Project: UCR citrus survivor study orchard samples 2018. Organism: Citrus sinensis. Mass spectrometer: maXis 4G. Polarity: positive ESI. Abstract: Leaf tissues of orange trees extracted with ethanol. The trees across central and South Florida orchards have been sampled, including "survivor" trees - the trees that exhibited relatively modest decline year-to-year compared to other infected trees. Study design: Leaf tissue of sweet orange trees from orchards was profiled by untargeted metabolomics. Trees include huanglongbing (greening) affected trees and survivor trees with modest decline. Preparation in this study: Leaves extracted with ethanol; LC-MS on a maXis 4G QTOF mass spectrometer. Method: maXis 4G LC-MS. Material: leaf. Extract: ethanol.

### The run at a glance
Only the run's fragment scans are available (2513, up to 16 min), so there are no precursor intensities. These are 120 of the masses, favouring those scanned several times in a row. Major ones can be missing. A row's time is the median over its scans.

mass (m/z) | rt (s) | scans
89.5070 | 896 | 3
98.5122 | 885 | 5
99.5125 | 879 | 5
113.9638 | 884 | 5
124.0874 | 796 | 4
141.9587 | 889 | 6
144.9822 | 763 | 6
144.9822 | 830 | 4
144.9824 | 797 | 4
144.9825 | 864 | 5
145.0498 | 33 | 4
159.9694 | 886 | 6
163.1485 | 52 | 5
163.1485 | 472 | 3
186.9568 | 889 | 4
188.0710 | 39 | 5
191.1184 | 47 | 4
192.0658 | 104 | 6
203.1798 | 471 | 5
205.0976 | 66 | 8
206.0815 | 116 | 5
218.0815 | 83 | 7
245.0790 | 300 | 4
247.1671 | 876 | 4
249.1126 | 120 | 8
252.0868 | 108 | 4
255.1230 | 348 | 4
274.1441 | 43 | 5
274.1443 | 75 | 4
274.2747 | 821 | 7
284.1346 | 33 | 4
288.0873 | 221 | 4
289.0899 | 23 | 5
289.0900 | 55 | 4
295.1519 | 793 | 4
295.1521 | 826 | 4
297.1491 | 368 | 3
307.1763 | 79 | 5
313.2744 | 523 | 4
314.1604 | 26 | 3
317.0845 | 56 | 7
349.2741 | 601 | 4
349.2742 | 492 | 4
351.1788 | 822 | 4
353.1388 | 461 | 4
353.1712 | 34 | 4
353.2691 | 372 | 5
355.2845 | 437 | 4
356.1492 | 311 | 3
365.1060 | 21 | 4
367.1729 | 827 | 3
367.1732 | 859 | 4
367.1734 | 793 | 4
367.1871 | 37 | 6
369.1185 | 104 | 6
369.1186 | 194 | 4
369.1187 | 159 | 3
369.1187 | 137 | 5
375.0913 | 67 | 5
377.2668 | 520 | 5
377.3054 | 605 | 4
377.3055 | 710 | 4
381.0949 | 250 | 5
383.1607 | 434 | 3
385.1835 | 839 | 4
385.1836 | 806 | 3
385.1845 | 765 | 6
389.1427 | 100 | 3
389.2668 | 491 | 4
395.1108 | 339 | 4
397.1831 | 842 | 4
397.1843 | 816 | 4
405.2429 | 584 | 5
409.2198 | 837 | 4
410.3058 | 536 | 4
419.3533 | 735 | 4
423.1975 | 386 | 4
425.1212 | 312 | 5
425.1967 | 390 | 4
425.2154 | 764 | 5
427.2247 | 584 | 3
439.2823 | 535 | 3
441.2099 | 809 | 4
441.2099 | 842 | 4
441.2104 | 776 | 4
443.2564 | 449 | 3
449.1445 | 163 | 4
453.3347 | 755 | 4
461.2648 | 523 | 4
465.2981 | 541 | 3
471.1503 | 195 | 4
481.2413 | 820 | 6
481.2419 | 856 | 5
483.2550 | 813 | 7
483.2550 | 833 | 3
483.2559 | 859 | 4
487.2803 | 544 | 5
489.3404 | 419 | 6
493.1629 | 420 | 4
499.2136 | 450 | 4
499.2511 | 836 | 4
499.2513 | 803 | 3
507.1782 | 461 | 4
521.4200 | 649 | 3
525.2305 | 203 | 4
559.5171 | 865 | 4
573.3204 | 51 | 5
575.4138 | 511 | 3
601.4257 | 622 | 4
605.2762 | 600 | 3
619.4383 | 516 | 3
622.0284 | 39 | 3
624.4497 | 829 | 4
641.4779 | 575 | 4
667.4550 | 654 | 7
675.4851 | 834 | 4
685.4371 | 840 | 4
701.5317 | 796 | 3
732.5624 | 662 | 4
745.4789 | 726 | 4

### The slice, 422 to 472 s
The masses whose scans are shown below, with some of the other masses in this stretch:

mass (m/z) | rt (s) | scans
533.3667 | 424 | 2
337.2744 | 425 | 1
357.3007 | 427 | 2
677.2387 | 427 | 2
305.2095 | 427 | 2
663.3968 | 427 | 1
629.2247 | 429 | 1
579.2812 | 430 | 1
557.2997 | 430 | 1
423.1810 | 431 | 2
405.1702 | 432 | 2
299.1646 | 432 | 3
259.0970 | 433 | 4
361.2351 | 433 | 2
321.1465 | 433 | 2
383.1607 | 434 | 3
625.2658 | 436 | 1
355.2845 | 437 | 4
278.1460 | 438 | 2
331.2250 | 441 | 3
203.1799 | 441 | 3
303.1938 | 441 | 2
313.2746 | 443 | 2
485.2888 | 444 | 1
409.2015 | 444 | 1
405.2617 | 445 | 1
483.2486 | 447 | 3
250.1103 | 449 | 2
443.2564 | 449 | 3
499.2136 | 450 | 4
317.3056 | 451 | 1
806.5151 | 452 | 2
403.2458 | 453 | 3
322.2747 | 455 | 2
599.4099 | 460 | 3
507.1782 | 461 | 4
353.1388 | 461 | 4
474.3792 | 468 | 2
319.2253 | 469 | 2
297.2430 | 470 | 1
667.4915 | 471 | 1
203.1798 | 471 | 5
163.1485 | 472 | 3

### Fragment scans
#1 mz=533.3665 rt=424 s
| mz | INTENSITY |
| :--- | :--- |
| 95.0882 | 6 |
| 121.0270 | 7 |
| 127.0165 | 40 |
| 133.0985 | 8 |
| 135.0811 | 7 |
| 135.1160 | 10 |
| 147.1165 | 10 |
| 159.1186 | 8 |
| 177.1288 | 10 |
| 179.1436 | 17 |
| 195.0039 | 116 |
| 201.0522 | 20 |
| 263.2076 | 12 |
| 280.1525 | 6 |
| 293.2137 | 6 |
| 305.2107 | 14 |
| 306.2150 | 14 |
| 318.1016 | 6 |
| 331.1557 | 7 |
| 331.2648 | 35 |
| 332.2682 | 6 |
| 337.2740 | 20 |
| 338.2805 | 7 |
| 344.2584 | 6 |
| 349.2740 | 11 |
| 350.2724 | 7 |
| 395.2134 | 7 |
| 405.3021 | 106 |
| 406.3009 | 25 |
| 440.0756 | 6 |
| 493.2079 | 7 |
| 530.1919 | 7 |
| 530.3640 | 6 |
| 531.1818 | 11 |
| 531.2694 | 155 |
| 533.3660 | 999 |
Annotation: Best ion formula, uncertain: C26H54NaO9+. Another ion of the same compound would help confirm this.

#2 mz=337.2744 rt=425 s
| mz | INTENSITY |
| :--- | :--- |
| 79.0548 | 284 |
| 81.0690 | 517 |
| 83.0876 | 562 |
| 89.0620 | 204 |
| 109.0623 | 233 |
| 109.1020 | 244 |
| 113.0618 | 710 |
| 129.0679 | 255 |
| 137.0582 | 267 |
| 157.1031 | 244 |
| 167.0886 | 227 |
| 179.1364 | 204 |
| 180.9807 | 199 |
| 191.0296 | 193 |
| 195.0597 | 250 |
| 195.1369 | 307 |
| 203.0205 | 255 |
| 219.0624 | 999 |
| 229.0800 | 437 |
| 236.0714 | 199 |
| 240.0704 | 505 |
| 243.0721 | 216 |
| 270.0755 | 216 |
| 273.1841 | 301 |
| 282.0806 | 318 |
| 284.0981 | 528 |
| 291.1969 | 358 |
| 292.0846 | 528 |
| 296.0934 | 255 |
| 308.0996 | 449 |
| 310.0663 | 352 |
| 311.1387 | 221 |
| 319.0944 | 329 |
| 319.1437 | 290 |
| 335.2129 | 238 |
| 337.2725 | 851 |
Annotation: Best ion formula, uncertain: C21H37O3+. Some main peaks are unassigned, so the spectrum may be mixed.

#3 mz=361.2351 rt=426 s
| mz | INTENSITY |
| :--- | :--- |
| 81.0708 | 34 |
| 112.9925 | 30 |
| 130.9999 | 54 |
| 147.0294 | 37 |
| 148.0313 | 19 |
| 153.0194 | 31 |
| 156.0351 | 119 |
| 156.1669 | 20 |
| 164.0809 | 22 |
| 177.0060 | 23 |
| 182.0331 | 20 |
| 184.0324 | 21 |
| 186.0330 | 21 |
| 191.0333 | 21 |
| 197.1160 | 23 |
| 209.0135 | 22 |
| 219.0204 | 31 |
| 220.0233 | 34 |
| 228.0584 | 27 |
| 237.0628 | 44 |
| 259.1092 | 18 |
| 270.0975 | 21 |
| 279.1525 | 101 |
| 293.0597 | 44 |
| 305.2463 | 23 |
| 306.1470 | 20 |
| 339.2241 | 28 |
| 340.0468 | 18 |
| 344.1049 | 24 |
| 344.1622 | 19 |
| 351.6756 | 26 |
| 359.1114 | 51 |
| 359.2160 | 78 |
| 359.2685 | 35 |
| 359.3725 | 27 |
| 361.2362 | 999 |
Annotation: Best ion formula, uncertain: C20H34NaO4+. A better scan would help confirm this.

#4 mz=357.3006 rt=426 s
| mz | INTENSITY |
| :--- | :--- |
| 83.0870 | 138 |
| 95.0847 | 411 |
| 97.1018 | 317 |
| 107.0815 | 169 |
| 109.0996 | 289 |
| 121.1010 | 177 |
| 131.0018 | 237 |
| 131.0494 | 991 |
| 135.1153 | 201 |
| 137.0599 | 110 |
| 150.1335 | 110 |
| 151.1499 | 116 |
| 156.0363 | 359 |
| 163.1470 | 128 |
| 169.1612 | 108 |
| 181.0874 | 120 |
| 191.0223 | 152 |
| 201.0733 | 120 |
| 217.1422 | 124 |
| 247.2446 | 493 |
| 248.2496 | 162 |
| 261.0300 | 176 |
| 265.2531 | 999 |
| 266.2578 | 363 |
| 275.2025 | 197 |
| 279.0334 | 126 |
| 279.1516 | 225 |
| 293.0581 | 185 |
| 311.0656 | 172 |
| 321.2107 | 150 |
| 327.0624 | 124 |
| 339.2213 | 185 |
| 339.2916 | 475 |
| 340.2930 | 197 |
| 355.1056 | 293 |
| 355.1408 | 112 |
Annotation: The ion is C21H41O4+.

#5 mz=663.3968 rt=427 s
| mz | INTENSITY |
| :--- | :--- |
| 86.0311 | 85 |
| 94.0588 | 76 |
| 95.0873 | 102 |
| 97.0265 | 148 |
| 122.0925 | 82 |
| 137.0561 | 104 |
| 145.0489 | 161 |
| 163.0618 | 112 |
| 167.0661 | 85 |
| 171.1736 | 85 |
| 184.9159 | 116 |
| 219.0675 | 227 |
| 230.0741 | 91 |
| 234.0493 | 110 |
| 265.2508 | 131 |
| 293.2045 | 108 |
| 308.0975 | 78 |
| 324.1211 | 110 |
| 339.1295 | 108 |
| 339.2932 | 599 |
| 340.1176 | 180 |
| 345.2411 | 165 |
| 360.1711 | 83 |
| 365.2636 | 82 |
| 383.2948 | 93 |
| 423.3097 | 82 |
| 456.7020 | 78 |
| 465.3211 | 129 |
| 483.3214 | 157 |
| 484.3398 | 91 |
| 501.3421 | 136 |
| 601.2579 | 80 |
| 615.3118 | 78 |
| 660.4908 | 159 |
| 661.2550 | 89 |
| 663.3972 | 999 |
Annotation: Best ion formula, uncertain: C33H59O13+. A better scan would help confirm this.

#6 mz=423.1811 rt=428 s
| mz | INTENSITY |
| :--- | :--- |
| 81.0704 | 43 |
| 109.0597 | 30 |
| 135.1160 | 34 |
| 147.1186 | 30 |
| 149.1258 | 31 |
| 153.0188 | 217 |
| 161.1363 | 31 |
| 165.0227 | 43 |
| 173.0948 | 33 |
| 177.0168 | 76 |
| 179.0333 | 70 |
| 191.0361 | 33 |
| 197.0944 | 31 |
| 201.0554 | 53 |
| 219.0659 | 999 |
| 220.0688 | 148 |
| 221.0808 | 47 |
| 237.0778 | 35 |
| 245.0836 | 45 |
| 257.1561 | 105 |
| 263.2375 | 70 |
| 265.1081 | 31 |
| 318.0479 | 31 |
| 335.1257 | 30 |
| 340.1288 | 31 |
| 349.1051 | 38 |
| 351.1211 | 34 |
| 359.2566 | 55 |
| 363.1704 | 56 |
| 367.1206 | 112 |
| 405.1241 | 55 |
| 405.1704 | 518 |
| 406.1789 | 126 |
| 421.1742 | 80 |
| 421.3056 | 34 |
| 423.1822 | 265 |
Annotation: The ion is C25H27O6+.
Peak assignments:
81.0704 = C6H9+
153.0188 = C7H5O4+
179.0333 = C9H7O4+
201.0554 = C12H9O3+
219.0659 = C12H11O4+
221.0808 = C12H13O4+
405.1704 = C25H25O5+
406.1789 = C25H26O5+•
423.1822 = C25H27O6+ (precursor)

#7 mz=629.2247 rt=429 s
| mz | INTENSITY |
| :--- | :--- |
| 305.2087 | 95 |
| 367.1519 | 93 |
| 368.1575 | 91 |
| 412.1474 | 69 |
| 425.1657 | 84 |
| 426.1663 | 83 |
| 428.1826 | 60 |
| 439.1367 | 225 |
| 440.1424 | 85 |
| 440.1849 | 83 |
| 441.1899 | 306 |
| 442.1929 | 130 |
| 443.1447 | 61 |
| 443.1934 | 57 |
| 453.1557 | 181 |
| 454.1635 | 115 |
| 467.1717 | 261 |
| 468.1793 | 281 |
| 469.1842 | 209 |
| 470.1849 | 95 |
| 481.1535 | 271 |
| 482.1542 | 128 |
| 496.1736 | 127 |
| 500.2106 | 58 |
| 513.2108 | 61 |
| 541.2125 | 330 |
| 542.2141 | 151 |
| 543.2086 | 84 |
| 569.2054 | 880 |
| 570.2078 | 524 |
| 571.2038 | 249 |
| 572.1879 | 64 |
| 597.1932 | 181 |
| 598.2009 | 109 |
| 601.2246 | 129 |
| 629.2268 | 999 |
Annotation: Best ion formula, uncertain: C33H33N4O9+.

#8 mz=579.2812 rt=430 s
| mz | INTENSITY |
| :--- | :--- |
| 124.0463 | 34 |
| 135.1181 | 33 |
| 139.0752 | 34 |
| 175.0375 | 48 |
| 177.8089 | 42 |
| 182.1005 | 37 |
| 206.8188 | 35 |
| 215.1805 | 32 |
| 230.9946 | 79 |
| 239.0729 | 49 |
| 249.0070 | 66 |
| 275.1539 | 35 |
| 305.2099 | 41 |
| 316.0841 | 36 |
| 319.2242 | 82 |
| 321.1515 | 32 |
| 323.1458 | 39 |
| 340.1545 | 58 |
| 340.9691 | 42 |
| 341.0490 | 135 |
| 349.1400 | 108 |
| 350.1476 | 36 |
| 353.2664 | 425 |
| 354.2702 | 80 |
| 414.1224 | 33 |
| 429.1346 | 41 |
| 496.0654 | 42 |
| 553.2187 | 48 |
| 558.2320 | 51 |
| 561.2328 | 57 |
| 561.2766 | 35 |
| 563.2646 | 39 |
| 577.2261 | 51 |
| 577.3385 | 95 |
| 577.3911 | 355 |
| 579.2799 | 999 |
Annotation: A weak lead: SQMG 16:0, C25H48O11S, [M+Na]+.

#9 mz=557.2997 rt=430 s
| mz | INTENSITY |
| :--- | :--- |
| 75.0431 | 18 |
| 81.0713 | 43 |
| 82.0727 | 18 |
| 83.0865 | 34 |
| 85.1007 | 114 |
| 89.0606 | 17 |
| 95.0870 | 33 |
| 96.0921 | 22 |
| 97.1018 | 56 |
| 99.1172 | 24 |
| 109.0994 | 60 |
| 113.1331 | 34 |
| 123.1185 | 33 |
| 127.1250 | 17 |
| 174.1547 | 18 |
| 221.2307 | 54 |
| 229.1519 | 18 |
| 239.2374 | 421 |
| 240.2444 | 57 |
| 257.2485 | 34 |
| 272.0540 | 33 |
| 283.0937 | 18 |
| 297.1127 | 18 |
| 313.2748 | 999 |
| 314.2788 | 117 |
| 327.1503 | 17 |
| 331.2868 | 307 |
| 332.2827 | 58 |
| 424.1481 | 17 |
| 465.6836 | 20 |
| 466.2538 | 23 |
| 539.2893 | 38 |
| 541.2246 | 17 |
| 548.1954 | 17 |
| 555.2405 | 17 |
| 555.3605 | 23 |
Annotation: Comes out with scan 8, and together they fit one molecule, C25H48O11S, as [M+Na]+ there and [M+H]+ here. So this ion is probably C25H49O11S+.
Peak assignments:
85.1007 = C6H13+
97.1018 = C7H13+
239.2374 = C16H31O+
313.2748 = C19H37O3+

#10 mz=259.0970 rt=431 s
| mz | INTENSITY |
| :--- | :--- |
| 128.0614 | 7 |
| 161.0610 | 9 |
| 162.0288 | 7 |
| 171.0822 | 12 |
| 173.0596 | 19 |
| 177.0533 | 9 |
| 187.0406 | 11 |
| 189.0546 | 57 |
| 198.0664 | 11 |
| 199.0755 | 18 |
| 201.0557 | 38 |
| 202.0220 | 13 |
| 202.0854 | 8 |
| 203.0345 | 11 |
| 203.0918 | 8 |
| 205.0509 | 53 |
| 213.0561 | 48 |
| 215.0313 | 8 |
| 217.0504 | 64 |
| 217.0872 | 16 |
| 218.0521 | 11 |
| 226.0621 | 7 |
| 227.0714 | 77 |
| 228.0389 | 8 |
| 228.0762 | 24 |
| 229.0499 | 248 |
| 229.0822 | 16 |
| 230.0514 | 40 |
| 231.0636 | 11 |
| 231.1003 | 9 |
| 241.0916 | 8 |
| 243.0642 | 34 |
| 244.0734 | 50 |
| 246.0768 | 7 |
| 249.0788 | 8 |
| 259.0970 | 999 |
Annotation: Ion C15H15O4+, likely [M+H]+ of C15H14O4; structure open. Class: Coumarins and derivatives.
Peak assignments:
173.0596 = C11H9O2+
189.0546 = C11H9O3+
199.0755 = C13H11O2+
201.0557 = C12H9O3+
203.0345 = C11H7O4+
217.0504 = C12H9O4+
227.0714 = C14H11O3+
229.0499 = C13H9O4+
244.0734 = C14H12O4+•
259.0970 = C15H15O4+ (precursor)
Ranked candidates for C15H14O4 [M+H]+:
24% Xanthoxyletin, COc1c2c(cc3oc(=O)ccc13)OC(C)(C)C=C2
7% 5-Methoxyseselin, COc1cc2c(c3oc(=O)ccc13)C=CC(C)(C)O2
69% not listed

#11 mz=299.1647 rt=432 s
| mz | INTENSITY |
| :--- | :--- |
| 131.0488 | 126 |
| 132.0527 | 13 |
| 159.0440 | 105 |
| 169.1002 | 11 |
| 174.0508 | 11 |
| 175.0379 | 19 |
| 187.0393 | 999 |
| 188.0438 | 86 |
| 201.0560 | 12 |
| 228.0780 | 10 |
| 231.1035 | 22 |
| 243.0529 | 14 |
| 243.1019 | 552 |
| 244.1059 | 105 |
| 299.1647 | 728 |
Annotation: Ion C19H23O3+, likely [M+H]+ of C19H22O3; structure open.
Peak assignments:
131.0488 = C9H7O+
159.0440 = C10H7O2+
187.0393 = C11H7O3+
243.1019 = C15H15O3+
299.1647 = C19H23O3+ (precursor)
Ranked candidates for C19H22O3 [M+H]+:
15% 7-hydroxy-6,8-bis(3-methylbut-2-enyl)chromen-2-one, CC(C)=CCc1cc2ccc(=O)oc2c(CC=C(C)C)c1O
85% not listed

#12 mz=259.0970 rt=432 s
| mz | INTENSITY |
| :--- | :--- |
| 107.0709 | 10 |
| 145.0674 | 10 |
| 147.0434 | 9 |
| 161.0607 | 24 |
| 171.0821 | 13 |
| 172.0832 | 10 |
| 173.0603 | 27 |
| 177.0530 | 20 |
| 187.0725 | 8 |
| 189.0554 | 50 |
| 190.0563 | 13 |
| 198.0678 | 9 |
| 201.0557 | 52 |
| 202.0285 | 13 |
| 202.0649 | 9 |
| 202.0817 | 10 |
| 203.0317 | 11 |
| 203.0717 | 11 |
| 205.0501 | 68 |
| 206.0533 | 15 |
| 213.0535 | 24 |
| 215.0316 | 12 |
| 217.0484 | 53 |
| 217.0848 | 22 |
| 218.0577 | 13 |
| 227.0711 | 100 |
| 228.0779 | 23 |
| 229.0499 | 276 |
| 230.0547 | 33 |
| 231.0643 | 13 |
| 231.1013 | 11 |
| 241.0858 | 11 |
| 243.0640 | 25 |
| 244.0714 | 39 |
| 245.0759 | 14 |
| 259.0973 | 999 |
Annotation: Ion C15H15O4+, likely [M+H]+ of C15H14O4; structure open. Class: Coumarins and derivatives.
Peak assignments:
161.0607 = C10H9O2+
173.0603 = C11H9O2+
189.0554 = C11H9O3+
201.0557 = C12H9O3+
205.0501 = C11H9O4+
227.0711 = C14H11O3+
229.0499 = C13H9O4+
241.0858 = C15H13O3+
259.0973 = C15H15O4+ (precursor)
Ranked candidates for C15H14O4 [M+H]+:
24% Xanthoxyletin, COc1c2c(cc3oc(=O)ccc13)OC(C)(C)C=C2
7% 5-Methoxyseselin, COc1cc2c(c3oc(=O)ccc13)C=CC(C)(C)O2
69% not listed

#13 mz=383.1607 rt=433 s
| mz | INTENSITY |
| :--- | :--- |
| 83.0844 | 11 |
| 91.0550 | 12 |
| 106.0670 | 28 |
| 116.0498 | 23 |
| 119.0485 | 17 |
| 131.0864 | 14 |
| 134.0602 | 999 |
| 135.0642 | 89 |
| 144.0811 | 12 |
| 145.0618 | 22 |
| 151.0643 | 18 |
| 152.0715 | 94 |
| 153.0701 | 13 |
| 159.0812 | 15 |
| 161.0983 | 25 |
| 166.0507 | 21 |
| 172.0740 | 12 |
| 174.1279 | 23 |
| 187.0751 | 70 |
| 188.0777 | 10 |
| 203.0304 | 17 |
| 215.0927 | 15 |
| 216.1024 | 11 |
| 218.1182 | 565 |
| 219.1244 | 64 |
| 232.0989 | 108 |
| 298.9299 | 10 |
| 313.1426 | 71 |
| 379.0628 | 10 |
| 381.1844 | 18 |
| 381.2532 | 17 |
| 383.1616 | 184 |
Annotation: Ion C21H23N2O5+, likely [M+H]+ of C21H22N2O5; structure open.
Peak assignments:
134.0602 = C8H8NO+
152.0715 = C8H10NO2+
187.0751 = C12H11O2+
218.1182 = C13H16NO2+
232.0989 = C16H12N2+•
383.1616 = C21H23N2O5+ (precursor)

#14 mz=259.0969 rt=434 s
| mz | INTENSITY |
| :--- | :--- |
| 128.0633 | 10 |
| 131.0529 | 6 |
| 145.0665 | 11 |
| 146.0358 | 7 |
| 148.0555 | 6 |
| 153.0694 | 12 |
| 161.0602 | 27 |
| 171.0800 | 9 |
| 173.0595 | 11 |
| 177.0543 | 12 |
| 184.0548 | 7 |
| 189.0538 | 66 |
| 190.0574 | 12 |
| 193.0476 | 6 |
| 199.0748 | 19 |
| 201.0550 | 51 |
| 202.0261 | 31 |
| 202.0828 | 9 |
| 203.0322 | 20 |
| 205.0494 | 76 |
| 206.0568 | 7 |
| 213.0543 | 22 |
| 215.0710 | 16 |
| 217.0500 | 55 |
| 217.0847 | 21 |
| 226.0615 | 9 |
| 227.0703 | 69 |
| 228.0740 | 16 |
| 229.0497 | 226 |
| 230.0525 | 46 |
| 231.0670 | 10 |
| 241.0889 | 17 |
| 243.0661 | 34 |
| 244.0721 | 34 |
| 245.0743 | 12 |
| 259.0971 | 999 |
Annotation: The ion is C15H15O4+. Class: Coumarins and derivatives.
Peak assignments:
153.0694 = C12H9+
161.0602 = C10H9O2+
171.0800 = C12H11O+
173.0595 = C11H9O2+
177.0543 = C10H9O3+
199.0748 = C13H11O2+
201.0550 = C12H9O3+
202.0261 = C11H6O4+•
205.0494 = C11H9O4+
213.0543 = C13H9O3+
215.0710 = C13H11O3+
217.0500 = C12H9O4+
227.0703 = C14H11O3+
229.0497 = C13H9O4+
243.0661 = C14H11O4+
259.0971 = C15H15O4+ (precursor)

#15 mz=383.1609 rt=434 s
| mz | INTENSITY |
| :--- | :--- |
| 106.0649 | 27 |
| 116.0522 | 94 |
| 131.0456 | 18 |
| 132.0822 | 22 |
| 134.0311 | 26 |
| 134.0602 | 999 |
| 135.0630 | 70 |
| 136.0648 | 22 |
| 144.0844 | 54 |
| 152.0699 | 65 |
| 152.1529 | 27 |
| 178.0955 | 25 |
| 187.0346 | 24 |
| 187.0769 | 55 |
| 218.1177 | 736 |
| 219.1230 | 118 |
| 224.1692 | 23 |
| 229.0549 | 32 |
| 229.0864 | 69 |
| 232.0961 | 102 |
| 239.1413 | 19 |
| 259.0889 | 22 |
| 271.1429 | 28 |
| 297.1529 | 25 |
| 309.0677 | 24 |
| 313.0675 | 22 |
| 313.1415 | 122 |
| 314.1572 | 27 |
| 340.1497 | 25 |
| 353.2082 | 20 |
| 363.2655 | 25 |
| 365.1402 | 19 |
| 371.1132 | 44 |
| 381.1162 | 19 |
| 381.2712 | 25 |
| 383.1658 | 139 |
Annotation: Ion C21H23N2O5+, likely [M+H]+ of C21H22N2O5; structure open.
Peak assignments:
134.0602 = C8H8NO+
152.0699 = C8H10NO2+
218.1177 = C13H16NO2+
229.0864 = C14H13O3+
232.0961 = C13H14NO3+

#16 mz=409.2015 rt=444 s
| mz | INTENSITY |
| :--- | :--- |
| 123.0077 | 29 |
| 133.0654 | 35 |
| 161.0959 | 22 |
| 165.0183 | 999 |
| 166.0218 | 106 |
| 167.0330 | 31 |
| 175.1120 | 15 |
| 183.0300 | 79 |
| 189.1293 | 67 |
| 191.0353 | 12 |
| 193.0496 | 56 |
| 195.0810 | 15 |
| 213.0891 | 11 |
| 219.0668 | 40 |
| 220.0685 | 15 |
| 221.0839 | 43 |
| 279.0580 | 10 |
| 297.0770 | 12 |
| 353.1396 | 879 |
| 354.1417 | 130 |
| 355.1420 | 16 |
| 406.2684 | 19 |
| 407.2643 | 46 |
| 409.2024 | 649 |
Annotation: Ion C25H29O5+, likely [M+H]+ of C25H28O5; structure open. Class: Flavonoids.
Peak assignments:
165.0183 = C8H5O4+
183.0300 = C8H7O5+
193.0496 = C10H9O4+
353.1396 = C21H21O5+
409.2024 = C25H29O5+ (precursor)
Ranked candidates for C25H28O5 [M+H]+:
15% CC(C)=CCc1cc(C2COc3cc(O)c(CC=C(C)C)c(O)c3C2=O)ccc1O
7% Euchrenone a16, CC(C)=CCc1c(O)cc(O)c2c1OC(c1ccc3c(c1)CCC(C)(C)O3)CC2=O
7% Euchrestaflavanone A, CC(C)=CCc1cc(C2CC(=O)c3c(O)cc(O)c(CC=C(C)C)c3O2)ccc1O
71% not listed

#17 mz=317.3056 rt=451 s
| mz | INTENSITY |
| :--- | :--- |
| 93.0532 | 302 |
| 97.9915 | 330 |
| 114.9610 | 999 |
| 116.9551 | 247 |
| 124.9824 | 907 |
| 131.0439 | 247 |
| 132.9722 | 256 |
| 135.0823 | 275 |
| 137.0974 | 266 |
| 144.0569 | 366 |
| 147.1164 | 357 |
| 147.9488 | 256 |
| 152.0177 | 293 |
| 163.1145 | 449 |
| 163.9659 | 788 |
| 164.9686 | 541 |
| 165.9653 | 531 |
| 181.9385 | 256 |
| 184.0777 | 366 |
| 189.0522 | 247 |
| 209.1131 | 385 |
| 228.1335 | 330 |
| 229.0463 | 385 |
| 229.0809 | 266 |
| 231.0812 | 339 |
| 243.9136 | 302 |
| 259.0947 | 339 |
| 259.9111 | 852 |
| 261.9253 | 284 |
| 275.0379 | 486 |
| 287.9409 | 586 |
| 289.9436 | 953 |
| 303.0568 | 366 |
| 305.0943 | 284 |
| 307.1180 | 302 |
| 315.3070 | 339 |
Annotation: Best ion formula, uncertain: C19H41O3+. Some main peaks are unassigned, so the spectrum may be mixed.

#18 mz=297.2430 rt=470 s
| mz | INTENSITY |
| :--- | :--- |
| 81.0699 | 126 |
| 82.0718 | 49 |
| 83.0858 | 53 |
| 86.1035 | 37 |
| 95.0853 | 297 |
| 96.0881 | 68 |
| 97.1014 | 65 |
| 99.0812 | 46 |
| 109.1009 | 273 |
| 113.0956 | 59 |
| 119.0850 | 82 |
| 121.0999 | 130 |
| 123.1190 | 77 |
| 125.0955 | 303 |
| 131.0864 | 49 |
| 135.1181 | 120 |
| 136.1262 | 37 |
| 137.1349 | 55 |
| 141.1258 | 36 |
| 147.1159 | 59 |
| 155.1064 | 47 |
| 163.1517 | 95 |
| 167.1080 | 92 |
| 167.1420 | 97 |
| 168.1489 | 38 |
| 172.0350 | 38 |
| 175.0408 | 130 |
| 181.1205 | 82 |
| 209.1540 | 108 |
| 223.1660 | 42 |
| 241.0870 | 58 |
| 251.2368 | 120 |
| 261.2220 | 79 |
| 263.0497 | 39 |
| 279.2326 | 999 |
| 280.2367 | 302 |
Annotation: The ion is C18H33O3+.
Peak assignments:
81.0699 = C6H9+
83.0858 = C6H11+
95.0853 = C7H11+
97.1014 = C7H13+
99.0812 = C6H11O+
109.1009 = C8H13+
113.0956 = C7H13O+
119.0850 = C9H11+
125.0955 = C8H13O+
131.0864 = C10H11+
155.1064 = C9H15O2+
209.1540 = C13H21O2+
251.2368 = C17H31O+
261.2220 = C18H29O+
279.2326 = C18H31O2+

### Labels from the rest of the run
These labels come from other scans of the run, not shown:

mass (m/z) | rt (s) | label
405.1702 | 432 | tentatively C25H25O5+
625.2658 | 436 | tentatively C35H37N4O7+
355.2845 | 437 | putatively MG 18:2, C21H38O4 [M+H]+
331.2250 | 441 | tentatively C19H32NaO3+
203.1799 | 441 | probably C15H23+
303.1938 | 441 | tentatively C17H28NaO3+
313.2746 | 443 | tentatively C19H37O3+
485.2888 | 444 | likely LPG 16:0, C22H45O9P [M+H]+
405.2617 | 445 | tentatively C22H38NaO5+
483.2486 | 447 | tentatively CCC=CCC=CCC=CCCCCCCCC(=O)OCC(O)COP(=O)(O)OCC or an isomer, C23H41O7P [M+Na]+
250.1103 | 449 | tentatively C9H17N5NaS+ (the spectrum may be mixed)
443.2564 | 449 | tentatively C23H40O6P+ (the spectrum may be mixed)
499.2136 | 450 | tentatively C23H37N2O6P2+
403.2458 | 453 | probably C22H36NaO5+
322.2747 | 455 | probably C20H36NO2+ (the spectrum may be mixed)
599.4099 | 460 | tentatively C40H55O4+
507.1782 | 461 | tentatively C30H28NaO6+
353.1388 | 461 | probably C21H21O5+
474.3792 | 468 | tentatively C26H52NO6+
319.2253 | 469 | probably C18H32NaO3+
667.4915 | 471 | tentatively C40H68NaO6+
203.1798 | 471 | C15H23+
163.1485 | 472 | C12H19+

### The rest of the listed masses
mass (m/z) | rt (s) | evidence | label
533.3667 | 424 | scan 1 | tentatively C26H54NaO9+
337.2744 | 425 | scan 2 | tentatively C21H37O3+ (the spectrum may be mixed)
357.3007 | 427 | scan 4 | probably C21H41O4+
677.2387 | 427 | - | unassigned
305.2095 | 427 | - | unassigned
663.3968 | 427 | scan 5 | tentatively C33H59O13+
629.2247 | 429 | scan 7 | tentatively C33H33N4O9+
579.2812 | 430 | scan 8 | tentatively SQMG 16:0, C25H48O11S [M+Na]+
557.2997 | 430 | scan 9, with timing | probably [M+H]+ of the molecule that gives 579.2812 (tentatively SQMG 16:0)
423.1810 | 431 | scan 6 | C25H27O6+
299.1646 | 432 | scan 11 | probably C19H22O3 [M+H]+
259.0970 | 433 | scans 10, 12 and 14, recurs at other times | probably C15H14O4 [M+H]+ (perhaps background, or a peak's tail)
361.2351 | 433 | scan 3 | tentatively C20H34NaO4+
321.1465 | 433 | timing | probably [M+Na]+ of the molecule that gives 299.1646 (C19H22O3)
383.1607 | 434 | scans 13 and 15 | probably C21H22N2O5 [M+H]+
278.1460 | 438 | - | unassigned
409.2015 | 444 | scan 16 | probably C25H28O5 [M+H]+
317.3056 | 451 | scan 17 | tentatively C19H41O3+ (the spectrum may be mixed)
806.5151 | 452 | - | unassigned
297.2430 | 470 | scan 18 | C18H33O3+

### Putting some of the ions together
- At 430 s, 2 masses probably come from one molecule, tentatively SQMG 16:0 (C25H48O11S): 579.2812 [M+Na]+ and 557.2997 [M+H]+.
- At 432 s, 2 masses probably come from one molecule, C19H22O3: 299.1646 [M+H]+ and 321.1465 [M+Na]+.